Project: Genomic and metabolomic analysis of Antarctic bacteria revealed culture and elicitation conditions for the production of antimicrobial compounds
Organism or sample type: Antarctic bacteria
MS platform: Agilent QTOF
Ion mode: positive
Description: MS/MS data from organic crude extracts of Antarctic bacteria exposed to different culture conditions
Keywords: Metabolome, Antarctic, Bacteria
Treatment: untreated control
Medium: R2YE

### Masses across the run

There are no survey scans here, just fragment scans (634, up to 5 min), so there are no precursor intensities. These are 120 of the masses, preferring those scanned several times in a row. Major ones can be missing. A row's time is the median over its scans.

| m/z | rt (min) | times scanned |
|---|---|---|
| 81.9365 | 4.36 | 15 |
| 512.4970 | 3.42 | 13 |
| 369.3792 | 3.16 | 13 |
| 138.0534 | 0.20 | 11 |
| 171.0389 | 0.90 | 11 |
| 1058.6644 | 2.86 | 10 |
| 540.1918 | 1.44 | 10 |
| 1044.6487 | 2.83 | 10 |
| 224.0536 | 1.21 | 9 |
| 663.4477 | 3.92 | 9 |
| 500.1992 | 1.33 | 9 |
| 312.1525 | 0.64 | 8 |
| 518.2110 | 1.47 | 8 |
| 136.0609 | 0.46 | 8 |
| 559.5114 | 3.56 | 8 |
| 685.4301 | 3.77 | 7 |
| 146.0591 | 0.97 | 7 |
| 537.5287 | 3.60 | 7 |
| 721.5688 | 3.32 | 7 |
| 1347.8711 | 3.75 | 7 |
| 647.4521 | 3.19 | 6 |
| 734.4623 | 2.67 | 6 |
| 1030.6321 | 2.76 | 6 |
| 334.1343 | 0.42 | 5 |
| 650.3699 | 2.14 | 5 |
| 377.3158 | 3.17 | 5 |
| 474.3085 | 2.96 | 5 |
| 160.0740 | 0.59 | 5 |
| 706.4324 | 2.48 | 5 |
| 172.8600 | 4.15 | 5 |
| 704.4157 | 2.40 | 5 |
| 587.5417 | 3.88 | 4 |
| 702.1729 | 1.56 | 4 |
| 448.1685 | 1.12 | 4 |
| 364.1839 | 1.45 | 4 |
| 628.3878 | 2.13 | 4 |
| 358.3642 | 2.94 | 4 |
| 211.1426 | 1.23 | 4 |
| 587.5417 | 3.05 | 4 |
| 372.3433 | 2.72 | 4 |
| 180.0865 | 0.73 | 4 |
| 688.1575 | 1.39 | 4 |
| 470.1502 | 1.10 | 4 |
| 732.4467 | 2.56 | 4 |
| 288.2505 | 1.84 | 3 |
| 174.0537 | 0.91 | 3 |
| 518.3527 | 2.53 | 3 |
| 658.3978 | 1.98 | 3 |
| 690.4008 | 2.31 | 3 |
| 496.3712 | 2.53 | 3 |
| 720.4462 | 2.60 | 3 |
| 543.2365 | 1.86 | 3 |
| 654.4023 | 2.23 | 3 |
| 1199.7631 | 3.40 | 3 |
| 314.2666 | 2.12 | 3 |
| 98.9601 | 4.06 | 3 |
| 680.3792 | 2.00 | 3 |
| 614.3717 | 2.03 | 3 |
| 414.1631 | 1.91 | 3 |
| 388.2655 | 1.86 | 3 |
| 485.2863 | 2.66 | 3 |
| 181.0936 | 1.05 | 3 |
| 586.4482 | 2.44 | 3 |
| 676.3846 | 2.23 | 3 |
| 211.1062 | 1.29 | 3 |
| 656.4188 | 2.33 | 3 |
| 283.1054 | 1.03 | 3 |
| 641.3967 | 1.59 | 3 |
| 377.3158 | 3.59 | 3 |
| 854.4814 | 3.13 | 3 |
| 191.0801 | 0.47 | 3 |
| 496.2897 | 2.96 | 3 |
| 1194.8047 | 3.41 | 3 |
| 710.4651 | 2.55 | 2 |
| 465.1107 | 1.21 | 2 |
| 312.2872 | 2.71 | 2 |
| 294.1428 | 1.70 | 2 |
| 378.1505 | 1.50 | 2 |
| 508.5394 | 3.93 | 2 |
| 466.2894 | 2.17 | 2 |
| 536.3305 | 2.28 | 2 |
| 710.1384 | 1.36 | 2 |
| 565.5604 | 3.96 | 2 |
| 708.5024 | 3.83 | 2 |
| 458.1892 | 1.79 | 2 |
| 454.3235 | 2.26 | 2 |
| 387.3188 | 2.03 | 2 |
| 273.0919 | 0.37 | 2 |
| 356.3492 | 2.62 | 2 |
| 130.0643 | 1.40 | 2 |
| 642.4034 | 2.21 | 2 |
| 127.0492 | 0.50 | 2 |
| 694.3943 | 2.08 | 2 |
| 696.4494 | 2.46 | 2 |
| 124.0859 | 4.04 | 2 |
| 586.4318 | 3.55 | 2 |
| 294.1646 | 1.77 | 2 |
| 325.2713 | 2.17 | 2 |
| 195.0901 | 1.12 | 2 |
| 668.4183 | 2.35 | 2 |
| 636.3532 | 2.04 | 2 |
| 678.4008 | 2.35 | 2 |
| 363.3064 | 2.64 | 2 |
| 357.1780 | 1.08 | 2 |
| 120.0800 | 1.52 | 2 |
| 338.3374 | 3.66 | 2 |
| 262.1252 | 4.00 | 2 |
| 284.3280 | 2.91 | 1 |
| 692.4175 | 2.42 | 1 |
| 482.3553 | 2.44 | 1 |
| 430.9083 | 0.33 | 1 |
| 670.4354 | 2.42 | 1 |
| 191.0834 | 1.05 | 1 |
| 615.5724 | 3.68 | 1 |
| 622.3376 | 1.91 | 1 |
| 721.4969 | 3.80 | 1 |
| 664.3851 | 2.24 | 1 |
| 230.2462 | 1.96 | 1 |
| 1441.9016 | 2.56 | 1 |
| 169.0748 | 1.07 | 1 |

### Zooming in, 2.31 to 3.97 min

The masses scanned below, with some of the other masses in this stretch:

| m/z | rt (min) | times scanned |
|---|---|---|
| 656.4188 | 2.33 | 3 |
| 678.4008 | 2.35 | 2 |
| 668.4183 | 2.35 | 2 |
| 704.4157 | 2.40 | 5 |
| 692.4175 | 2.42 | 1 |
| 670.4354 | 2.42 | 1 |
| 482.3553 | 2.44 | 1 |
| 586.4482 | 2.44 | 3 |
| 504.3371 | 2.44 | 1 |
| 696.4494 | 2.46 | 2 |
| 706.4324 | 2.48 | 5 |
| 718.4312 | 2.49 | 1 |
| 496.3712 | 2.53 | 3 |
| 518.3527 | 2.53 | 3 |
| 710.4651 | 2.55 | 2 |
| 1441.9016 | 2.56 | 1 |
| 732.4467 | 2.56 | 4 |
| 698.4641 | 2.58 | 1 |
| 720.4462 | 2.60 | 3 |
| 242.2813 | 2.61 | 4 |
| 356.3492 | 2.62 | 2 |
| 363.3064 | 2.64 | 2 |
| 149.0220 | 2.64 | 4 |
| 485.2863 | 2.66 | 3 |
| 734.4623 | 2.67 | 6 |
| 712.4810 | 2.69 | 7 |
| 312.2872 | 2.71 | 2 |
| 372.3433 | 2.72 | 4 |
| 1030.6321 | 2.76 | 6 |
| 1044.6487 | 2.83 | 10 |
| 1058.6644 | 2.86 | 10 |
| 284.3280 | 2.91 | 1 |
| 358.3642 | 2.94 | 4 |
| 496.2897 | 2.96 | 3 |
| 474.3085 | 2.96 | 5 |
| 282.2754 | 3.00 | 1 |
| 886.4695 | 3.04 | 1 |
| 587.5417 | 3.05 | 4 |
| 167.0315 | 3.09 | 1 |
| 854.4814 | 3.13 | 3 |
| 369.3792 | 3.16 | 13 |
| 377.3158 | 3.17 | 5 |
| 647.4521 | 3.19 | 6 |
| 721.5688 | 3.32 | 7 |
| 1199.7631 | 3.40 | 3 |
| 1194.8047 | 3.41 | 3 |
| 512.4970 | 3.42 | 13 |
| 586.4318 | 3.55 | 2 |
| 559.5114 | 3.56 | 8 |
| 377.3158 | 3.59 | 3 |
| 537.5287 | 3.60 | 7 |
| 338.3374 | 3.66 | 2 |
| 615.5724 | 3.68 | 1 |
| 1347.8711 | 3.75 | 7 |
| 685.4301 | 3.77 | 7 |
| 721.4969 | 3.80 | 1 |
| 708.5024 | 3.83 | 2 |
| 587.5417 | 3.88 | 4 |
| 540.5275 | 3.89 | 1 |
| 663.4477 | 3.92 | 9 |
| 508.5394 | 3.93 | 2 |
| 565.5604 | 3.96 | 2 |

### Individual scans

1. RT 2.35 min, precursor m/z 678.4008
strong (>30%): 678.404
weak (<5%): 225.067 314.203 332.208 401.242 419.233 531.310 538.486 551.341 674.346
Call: Ion formula probably C32H57N5NaO9+. Another ion of the same compound would help confirm this. (p = 0.70)

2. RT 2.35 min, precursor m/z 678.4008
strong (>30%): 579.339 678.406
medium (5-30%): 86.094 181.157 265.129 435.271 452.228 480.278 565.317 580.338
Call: Ion formula probably C32H57N5NaO9+. Another ion of the same compound would help confirm this. (p = 0.67)

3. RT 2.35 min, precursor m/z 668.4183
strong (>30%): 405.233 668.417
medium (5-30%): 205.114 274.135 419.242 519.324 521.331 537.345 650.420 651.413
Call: Ion formula probably C33H58N5O9+. A better scan would help confirm this. (p = 0.78).
Structure candidates for C33H57N5O9 [M+H]+, most likely first: 0.15 Stephensiolide F, CCCCCCC=CCCCC(=O)NC1C(=O)NC(CO)C(=O)NC(CO)C(=O)NC(C(C)C)C(=O)NC(C(C)CC)C(=O)OC1C; 0.85 something else

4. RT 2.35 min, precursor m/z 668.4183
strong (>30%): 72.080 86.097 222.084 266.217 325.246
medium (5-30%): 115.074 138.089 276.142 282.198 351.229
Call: Ion formula probably C33H58N5O9+. A better scan would help confirm this. (p = 0.79).
Structure candidates for C33H57N5O9 [M+H]+, most likely first: 0.28 Stephensiolide F, CCCCCCC=CCCCC(=O)NC1C(=O)NC(CO)C(=O)NC(CO)C(=O)NC(C(C)C)C(=O)NC(C(C)CC)C(=O)OC1C; 0.72 something else

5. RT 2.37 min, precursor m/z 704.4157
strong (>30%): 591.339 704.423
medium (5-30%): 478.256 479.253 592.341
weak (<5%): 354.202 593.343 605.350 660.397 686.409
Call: Ion formula probably C34H59N5NaO9+. Another ion of the same compound would help confirm this. (p = 0.72)

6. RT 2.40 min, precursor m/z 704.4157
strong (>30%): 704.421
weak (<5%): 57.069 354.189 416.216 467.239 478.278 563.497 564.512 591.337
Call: Ion formula probably C34H59N5NaO9+. Another ion of the same compound would help confirm this. (p = 0.78)

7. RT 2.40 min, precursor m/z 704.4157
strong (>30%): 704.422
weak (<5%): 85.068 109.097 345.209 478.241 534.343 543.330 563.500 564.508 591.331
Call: Ion formula probably C34H59N5NaO9+. Another ion of the same compound would help confirm this. (p = 0.77)

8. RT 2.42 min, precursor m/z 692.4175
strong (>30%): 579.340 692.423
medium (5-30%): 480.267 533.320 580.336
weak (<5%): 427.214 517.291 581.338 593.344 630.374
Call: C33H59N5NaO9+; most likely C33H59N5O9 as [M+Na]+. No structure assigned. (p = 0.93).
Structure candidates for C33H59N5O9 [M+Na]+, most likely first: 0.41 Stephensiolide I, CCCCCCCCCCCC(=O)NC1C(=O)NC(CO)C(=O)NC(CO)C(=O)NC(C(C)C)C(=O)NC(C(C)CC)C(=O)OC1C; 0.59 something else

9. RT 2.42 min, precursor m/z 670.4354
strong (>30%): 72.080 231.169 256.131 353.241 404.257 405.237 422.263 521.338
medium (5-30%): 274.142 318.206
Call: Elutes with scan 8, and the two masses fit one molecule, C33H59N5O9, as [M+Na]+ there and [M+H]+ here. The ion is then C33H60N5O9+.
Structure candidates for C33H59N5O9 [M+H]+, most likely first: 0.21 Stephensiolide I, CCCCCCCCCCCC(=O)NC1C(=O)NC(CO)C(=O)NC(CO)C(=O)NC(C(C)C)C(=O)NC(C(C)CC)C(=O)OC1C; 0.79 something else

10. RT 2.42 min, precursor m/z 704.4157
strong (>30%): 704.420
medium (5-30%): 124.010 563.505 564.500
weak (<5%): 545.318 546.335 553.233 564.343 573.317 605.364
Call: Ion formula probably C34H59N5NaO9+. Another ion of the same compound would help confirm this.

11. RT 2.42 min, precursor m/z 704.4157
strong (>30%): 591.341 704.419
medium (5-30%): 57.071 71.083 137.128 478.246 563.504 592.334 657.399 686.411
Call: Ion formula probably C34H59N5NaO9+. Another ion of the same compound would help confirm this. (p = 0.69)

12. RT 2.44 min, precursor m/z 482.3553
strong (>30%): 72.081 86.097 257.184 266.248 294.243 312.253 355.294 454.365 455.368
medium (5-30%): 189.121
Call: Assigned product ions: 454.365 C25H48N3O4+, 294.243 C18H32NO2+, 72.081 C4H10N+. C26H48N3O5+; most likely C26H47N3O5 as [M+H]+. No structure assigned. (p = 0.86)

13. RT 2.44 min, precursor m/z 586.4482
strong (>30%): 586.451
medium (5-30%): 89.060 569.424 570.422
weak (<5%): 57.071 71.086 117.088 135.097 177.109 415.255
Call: Ion formula probably C29H64NO10+. (p = 0.78) Class: Organooxygen compounds.

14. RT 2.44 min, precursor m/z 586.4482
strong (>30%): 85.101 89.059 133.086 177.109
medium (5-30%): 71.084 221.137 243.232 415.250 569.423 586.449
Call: Peaks explained: 133.086 C6H13O3+, 89.059 C4H9O2+, 85.101 C6H13+. [M+NH4]+ of C29H60O10; a weak lead is CCCCCCCCCCCOCCOCCOCCOCCOCCOCCOCCOCCOCCO or something close to it. (p = 0.59)

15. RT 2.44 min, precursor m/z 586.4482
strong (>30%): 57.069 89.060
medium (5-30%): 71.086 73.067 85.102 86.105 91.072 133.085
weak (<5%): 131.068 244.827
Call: Peaks explained: 89.060 C4H9O2+, 57.069 C4H9+. [M+NH4]+ of C29H60O10; a weak lead is CCCCCCCCCCCOCCOCCOCCOCCOCCOCCOCCOCCOCCO or something close to it. (p = 0.51) Class: Organooxygen compounds.

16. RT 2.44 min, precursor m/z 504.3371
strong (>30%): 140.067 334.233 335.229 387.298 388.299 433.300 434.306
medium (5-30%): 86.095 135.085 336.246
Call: Elutes with scan 12, and the two masses fit one molecule, C26H47N3O5, as [M+H]+ there and [M+Na]+ here. That would make the ion C26H47N3NaO5+.

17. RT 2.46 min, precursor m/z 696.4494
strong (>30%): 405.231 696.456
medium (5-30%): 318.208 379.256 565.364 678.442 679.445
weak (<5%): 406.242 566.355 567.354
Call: Peaks explained: 678.442 C35H60N5O8+, 405.231 C17H33N4O7+. C35H62N5O9+; most likely C35H61N5O9 as [M+H]+. No structure assigned. (p = 0.75).
Structure candidates for C35H61N5O9 [M+H]+, most likely first: 0.38 Stephensiolide J, CCCCCCCCC=CCCCC(=O)NC1C(=O)NC(CO)C(=O)NC(CO)C(=O)NC(C(C)C)C(=O)NC(C(C)CC)C(=O)OC1C; 0.62 something else

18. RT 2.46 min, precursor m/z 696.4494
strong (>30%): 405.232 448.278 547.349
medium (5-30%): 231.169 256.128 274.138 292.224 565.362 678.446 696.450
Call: Ion formula probably C35H62N5O9+. A better scan would help confirm this. (p = 0.73).
Structure candidates for C35H61N5O9 [M+H]+, most likely first: 0.27 Stephensiolide J, CCCCCCCCC=CCCCC(=O)NC1C(=O)NC(CO)C(=O)NC(CO)C(=O)NC(C(C)C)C(=O)NC(C(C)CC)C(=O)OC1C; 0.73 something else

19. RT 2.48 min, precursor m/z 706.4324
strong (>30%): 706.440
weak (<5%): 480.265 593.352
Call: Ion formula probably C34H61N5NaO9+. (p = 0.86)

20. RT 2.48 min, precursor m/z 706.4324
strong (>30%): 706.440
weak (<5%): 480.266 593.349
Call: Ion formula probably C34H61N5NaO9+. (p = 0.86)

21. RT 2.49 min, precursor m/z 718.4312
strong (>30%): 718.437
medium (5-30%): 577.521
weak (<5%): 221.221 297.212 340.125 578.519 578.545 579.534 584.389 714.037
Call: Elutes with scan 17, and together they fit one molecule, C35H61N5O9, as [M+H]+ there and [M+Na]+ here. So this ion is probably C35H61N5NaO9+.

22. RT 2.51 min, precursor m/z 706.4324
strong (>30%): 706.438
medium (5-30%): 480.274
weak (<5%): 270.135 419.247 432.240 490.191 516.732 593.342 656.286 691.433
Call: C34H61N5NaO9+; most likely C34H61N5O9 as [M+Na]+. No structure assigned. (p = 0.92). Class: Peptidomimetics. A better scan would help confirm this.
Structure candidates for C34H61N5O9 [M+Na]+, most likely first: 0.17 Stephensiolide K, CCCCCCCCCCCC(=O)NC1C(=O)NC(CO)C(=O)NC(CO)C(=O)NC(C(C)CC)C(=O)NC(C(C)CC)C(=O)OC1C; 0.03 CCCCCCC1CC(=O)NC(CC(C)C)C(=O)NC(CO)C(=O)NC(C(C)O)C(=O)NC(CC(C)C)C(=O)NC(C(C)CC)C(=O)O1 (in silico); 0.80 something else

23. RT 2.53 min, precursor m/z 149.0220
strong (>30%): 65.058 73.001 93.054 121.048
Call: Ion formula C8H5O3+; adduct and structure open. A better scan would help confirm this.

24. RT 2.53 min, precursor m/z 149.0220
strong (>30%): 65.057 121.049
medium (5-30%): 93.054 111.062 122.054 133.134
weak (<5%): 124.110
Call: Ion formula probably C8H5O3+. A better scan would help confirm this. Some main peaks are unassigned, so the spectrum may be mixed.

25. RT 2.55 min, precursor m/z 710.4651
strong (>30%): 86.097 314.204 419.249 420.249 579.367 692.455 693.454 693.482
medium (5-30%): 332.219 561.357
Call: Tentative formulas, best first: C42H64NO8+ 0.23. Losses from the precursor: H2O to 692.455. By mass alone: 86.097 C5H12N+.

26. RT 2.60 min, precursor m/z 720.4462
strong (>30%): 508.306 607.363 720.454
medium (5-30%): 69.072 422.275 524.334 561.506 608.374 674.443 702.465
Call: Losses from the precursor: CH2O2 to 674.443.

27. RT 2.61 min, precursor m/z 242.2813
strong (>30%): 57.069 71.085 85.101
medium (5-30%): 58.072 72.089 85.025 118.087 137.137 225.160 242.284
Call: Ion formula C16H36N+; adduct and structure open. (p = 0.95) Class: Organonitrogen compounds. A better scan would help confirm this.

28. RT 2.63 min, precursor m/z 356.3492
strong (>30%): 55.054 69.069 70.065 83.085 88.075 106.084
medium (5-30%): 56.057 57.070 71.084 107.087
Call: Assigned ions: 106.084 C4H12NO2+, 88.075 C4H10NO+, 70.065 C4H8N+, 55.054 C4H7+. [M+H]+ of C22H45NO2; a weak lead is n-oleyldiethanolamine, CCCCCCCCC=CCCCCCCCCN(CCO)CCO or something close to it. (p = 0.69)

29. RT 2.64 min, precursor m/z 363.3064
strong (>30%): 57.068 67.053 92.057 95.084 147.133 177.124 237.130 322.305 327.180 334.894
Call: Ion formula probably C20H43O5+. A better scan would help confirm this. Some main peaks are unassigned, so the spectrum may be mixed.

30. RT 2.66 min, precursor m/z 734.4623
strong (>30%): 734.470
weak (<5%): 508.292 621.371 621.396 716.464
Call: Ion formula probably C36H65N5NaO9+. A better scan would help confirm this. (p = 0.75)

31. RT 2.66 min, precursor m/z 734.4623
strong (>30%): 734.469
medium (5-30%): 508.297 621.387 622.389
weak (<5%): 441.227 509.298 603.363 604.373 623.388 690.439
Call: Ion formula probably C36H65N5NaO9+. (p = 0.69).
Structure candidates for C36H65N5O9 [M+Na]+, most likely first: 0.14 CCCCCCCCCCC1OC(=O)CNC(=O)C(C(C)O)NC(=O)C(CO)NC(=O)C(C(C)CC)NC(=O)C(CC(C)C)N(C)C(=O)C1C; 0.86 something else

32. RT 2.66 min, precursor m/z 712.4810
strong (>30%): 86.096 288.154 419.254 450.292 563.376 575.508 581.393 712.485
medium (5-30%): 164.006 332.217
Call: Tentatively the lipid PE 32:1 (C37H72NO8P, [M+Na]+). A better scan would help confirm this. (p = 0.57)

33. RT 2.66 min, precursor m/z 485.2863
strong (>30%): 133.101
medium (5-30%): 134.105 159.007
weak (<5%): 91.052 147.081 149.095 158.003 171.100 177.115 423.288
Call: Fragments: 149.095 C10H13O+, 133.101 C10H13+. [M+H]+ of C29H40O6, probably CCCc1ccc(C2OC(C(O)CO)C3OC(c4ccc(CCC)cc4)OC(CCC)C3O2)cc1. (p = 0.72).
Structure candidates for C29H40O6 [M+H]+, most likely first: 0.72 CCCc1ccc(C2OC(C(O)CO)C3OC(c4ccc(CCC)cc4)OC(CCC)C3O2)cc1; 0.28 something else

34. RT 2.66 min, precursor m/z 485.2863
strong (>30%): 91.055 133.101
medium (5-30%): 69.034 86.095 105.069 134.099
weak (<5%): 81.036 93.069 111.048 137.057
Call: Fragments: 133.101 C10H13+, 91.055 C7H7+. [M+H]+ of C29H40O6, probably CCCc1ccc(C2OC(C(O)CO)C3OC(c4ccc(CCC)cc4)OC(CCC)C3O2)cc1. (p = 0.79).
Structure candidates for C29H40O6 [M+H]+, most likely first: 0.79 CCCc1ccc(C2OC(C(O)CO)C3OC(c4ccc(CCC)cc4)OC(CCC)C3O2)cc1; 0.21 something else

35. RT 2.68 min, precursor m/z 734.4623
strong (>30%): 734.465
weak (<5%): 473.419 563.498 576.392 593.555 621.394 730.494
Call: Elutes with scan 32, and together they fit one molecule, C37H72NO8P, as [M+Na]+ there and [M+2Na-H]+ here. Without that clue: Ion formula probably C36H65N5NaO9+. A better scan would help confirm this. (p = 0.79)

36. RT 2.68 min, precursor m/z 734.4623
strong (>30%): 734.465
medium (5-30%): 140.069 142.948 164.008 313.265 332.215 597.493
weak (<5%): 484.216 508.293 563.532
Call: Comes out with scan 32, and together they fit one molecule, C37H72NO8P, as [M+Na]+ there and [M+2Na-H]+ here. Going by this scan only: Ion formula probably C36H65N5NaO9+. A better scan would help confirm this. (p = 0.79)

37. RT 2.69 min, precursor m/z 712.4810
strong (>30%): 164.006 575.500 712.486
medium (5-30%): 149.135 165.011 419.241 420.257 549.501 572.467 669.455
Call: C37H72NNaO8P+; most likely C37H72NO8P as [M+Na]+. No structure assigned. A better scan would help confirm this. (p = 0.75)

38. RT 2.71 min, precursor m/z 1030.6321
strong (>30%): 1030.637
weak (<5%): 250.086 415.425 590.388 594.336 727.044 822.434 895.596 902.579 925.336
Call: [M+Na]+ of C51H89N7O13; a weak lead is Surfactin A, CC(C)CCCCCCCC1CC(=O)NC(CCC(=O)O)C(=O)NC(CC(C)C)C(=O)NC(CC(C)C)C(=O)NC(C(C)C)C(=O)NC(CC(=O)O)C(=O)NC(CC(C)C)C(=O)NC(CC(C)C)C(=O)O1 or something close to it. A better scan would help confirm this. (p = 0.52)

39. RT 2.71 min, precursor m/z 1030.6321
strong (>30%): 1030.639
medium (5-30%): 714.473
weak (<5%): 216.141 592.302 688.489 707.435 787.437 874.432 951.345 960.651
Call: [M+Na]+ of C51H89N7O13; a weak lead is Surfactin A, CC(C)CCCCCCCC1CC(=O)NC(CCC(=O)O)C(=O)NC(CC(C)C)C(=O)NC(CC(C)C)C(=O)NC(C(C)C)C(=O)NC(CC(=O)O)C(=O)NC(CC(C)C)C(=O)NC(CC(C)C)C(=O)O1 or something close to it. A better scan would help confirm this. (p = 0.53)

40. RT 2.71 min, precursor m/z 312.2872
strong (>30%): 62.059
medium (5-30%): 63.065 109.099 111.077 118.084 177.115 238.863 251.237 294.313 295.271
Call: Fragment formulas: 251.237 C17H31O+, 118.084 C5H12NO2+, 62.059 C2H8NO+. Lipid: NAE 17:1 (C19H37NO2, [M+H]+).

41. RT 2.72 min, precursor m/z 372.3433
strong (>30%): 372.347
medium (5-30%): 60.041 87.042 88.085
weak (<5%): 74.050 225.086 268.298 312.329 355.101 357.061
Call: Ion formula probably C22H46NO3+. A better scan would help confirm this.

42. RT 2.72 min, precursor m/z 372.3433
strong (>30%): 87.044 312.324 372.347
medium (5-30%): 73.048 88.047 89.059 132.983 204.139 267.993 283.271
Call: Ion formula probably C22H46NO3+. A better scan would help confirm this. (p = 0.75)

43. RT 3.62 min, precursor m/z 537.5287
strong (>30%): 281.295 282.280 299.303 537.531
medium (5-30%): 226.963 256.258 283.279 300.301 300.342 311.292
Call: [M+H]+ of C34H68N2O2; a weak lead is N-[2-(hexadecanoylamino)ethyl]hexadecanamide, CCCCCCCCCCCCCCCC(=O)NCCNC(=O)CCCCCCCCCCCCCCC or something close to it. (p = 0.61) Class: Fatty Acyls. A better scan would help confirm this.

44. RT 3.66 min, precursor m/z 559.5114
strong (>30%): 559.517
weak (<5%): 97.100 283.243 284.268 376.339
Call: Appears at about the same time as scan 43, and the two masses fit one molecule, C34H68N2O2, as [M+H]+ there and [M+Na]+ here. That would make the ion C34H68N2NaO2+.

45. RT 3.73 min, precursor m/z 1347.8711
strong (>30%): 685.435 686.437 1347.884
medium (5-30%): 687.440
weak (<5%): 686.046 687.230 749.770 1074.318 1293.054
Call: Ion formula C84H126NaO8P2+; adduct and structure open. Another ion of the same compound would help confirm this. Some main peaks are unassigned, so the spectrum may be mixed.

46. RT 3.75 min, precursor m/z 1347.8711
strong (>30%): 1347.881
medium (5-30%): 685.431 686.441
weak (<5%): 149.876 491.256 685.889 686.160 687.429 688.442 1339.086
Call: Ion formula C84H126NaO8P2+; adduct and structure open. Another ion of the same compound would help confirm this.

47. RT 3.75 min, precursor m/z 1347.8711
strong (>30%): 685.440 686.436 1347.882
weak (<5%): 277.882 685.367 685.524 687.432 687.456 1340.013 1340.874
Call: Ion formula C84H126NaO8P2+; adduct and structure open. Another ion of the same compound would help confirm this. Some main peaks are unassigned, so the spectrum may be mixed.

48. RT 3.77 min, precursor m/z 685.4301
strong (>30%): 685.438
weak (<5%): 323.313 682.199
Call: Ion formula C42H63NaO4P+; adduct and structure open. Another ion of the same compound would help confirm this.

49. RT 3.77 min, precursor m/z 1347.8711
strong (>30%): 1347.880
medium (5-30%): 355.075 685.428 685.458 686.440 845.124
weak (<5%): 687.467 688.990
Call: Ion formula C84H126NaO8P2+; adduct and structure open. Another ion of the same compound would help confirm this.

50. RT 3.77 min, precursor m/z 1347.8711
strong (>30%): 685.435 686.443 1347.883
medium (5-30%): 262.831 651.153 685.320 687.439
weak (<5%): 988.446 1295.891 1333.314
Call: Ion formula C84H126NaO8P2+; adduct and structure open. Another ion of the same compound would help confirm this. Some main peaks are unassigned, so the spectrum may be mixed.

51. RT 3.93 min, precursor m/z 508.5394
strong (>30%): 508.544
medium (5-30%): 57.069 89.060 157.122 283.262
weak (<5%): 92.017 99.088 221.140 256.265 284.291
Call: By mass alone: 89.060 C4H9O2+, 57.069 C4H9+.

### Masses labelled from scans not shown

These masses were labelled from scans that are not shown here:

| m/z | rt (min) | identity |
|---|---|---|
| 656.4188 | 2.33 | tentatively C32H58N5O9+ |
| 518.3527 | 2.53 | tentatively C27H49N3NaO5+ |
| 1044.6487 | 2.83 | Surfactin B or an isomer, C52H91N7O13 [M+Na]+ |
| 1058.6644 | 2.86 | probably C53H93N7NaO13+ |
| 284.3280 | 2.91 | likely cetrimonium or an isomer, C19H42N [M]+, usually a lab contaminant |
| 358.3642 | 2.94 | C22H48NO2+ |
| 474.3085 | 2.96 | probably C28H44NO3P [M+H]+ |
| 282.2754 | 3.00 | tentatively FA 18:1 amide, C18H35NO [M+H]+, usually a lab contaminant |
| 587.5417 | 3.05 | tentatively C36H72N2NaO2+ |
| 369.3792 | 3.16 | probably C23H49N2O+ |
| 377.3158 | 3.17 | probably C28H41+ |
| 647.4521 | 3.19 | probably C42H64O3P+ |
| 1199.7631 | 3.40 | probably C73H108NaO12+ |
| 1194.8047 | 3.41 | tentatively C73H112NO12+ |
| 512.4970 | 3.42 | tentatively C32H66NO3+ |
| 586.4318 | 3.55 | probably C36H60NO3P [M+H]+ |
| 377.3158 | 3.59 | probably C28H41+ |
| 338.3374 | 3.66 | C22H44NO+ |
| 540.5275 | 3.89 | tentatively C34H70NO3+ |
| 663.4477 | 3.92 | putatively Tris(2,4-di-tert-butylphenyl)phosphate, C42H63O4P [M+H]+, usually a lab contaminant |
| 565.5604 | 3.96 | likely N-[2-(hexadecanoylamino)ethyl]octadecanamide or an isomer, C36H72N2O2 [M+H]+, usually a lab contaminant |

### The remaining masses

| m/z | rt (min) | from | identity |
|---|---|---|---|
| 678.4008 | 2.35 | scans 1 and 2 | tentatively C32H57N5NaO9+ |
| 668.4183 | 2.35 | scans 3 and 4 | tentatively C33H58N5O9+ |
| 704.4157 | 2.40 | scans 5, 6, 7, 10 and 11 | tentatively C34H59N5NaO9+ |
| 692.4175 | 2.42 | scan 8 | probably C33H59N5O9 [M+Na]+ |
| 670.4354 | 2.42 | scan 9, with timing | probably [M+H]+ of the molecule that gives 692.4175 (C33H59N5O9) |
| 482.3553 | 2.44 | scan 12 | probably C26H47N3O5 [M+H]+ |
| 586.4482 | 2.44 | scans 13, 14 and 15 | tentatively CCCCCCCCCCCOCCOCCOCCOCCOCCOCCOCCOCCOCCO or an isomer, C29H60O10 [M+NH4]+, usually a lab contaminant |
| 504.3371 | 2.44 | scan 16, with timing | probably [M+Na]+ of the molecule that gives 482.3553 (C26H47N3O5) |
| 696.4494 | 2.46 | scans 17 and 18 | probably C35H61N5O9 [M+H]+ |
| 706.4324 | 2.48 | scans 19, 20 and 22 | probably C34H61N5O9 [M+Na]+ |
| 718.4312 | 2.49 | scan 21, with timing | probably [M+Na]+ of the molecule that gives 696.4494 (C35H61N5O9) |
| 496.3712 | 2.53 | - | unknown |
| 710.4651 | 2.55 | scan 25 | unknown |
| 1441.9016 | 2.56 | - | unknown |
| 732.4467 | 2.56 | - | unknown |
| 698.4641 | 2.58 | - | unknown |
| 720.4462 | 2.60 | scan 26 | unknown |
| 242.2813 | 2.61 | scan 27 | probably C16H36N+ |
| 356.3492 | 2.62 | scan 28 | tentatively n-oleyldiethanolamine or an isomer, C22H45NO2 [M+H]+, usually a lab contaminant |
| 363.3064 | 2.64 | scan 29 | tentatively C20H43O5+ (the spectrum may be mixed) |
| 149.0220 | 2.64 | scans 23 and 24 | probably C8H5O3+ |
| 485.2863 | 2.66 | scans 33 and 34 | likely CCCc1ccc(C2OC(C(O)CO)C3OC(c4ccc(CCC)cc4)OC(CCC)C3O2)cc1, C29H40O6 [M+H]+ |
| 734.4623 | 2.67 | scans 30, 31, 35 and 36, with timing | tentatively C36H65N5NaO9+, though it may just be [M+2Na-H]+ of the molecule that gives 712.4810 (tentatively PE 32:1) |
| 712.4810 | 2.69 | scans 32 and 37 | tentatively PE 32:1, C37H72NO8P [M+Na]+ |
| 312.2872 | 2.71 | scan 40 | NAE 17:1, C19H37NO2 [M+H]+ |
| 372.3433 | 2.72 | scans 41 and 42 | tentatively C22H46NO3+ |
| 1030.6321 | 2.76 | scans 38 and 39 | tentatively Surfactin A or an isomer, C51H89N7O13 [M+Na]+ |
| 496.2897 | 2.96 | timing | probably [M+Na]+ of the molecule that gives 474.3085 (C28H44NO3P) |
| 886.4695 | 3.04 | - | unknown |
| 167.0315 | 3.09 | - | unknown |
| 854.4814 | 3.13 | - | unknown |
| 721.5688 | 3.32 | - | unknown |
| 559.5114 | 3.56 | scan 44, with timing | probably [M+Na]+ of the molecule that gives 537.5287 (tentatively N-[2-(hexadecanoylamino)ethyl]hexadecanamide or an isomer), usually a lab contaminant |
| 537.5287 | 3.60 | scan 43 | tentatively N-[2-(hexadecanoylamino)ethyl]hexadecanamide or an isomer, C34H68N2O2 [M+H]+, usually a lab contaminant |
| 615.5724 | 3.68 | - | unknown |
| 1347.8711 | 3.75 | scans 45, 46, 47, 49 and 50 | probably C84H126NaO8P2+ (the spectrum may be mixed) |
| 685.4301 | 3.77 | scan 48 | probably C42H63NaO4P+ |
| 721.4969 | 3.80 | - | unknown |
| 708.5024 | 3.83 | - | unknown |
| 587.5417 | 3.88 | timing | probably [M+Na]+ of the molecule that gives 565.5604 (likely N-[2-(hexadecanoylamino)ethyl]octadecanamide or an isomer), usually a lab contaminant |
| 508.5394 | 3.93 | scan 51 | unknown |

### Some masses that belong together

- At 2.42 min, 2 masses probably come from one molecule, C33H59N5O9: 692.4175 [M+Na]+ and 670.4354 [M+H]+.
- At 2.44 min, 2 masses probably come from one molecule, C26H47N3O5: 482.3553 [M+H]+ and 504.3371 [M+Na]+.
- At 2.46 min, 2 masses probably come from one molecule, C35H61N5O9: 696.4494 [M+H]+ and 718.4312 [M+Na]+.
- At 2.96 min, 2 masses probably come from one molecule, C28H44NO3P: 474.3085 [M+H]+ and 496.2897 [M+Na]+.
- At 3.60 min, 2 masses probably come from one molecule, tentatively N-[2-(hexadecanoylamino)ethyl]hexadecanamide or an isomer (C34H68N2O2), usually a lab contaminant: 537.5287 [M+H]+ and 559.5114 [M+Na]+.
- At 3.96 min, 2 masses probably come from one molecule, likely N-[2-(hexadecanoylamino)ethyl]octadecanamide or an isomer (C36H72N2O2), usually a lab contaminant: 565.5604 [M+H]+ and 587.5417 [M+Na]+.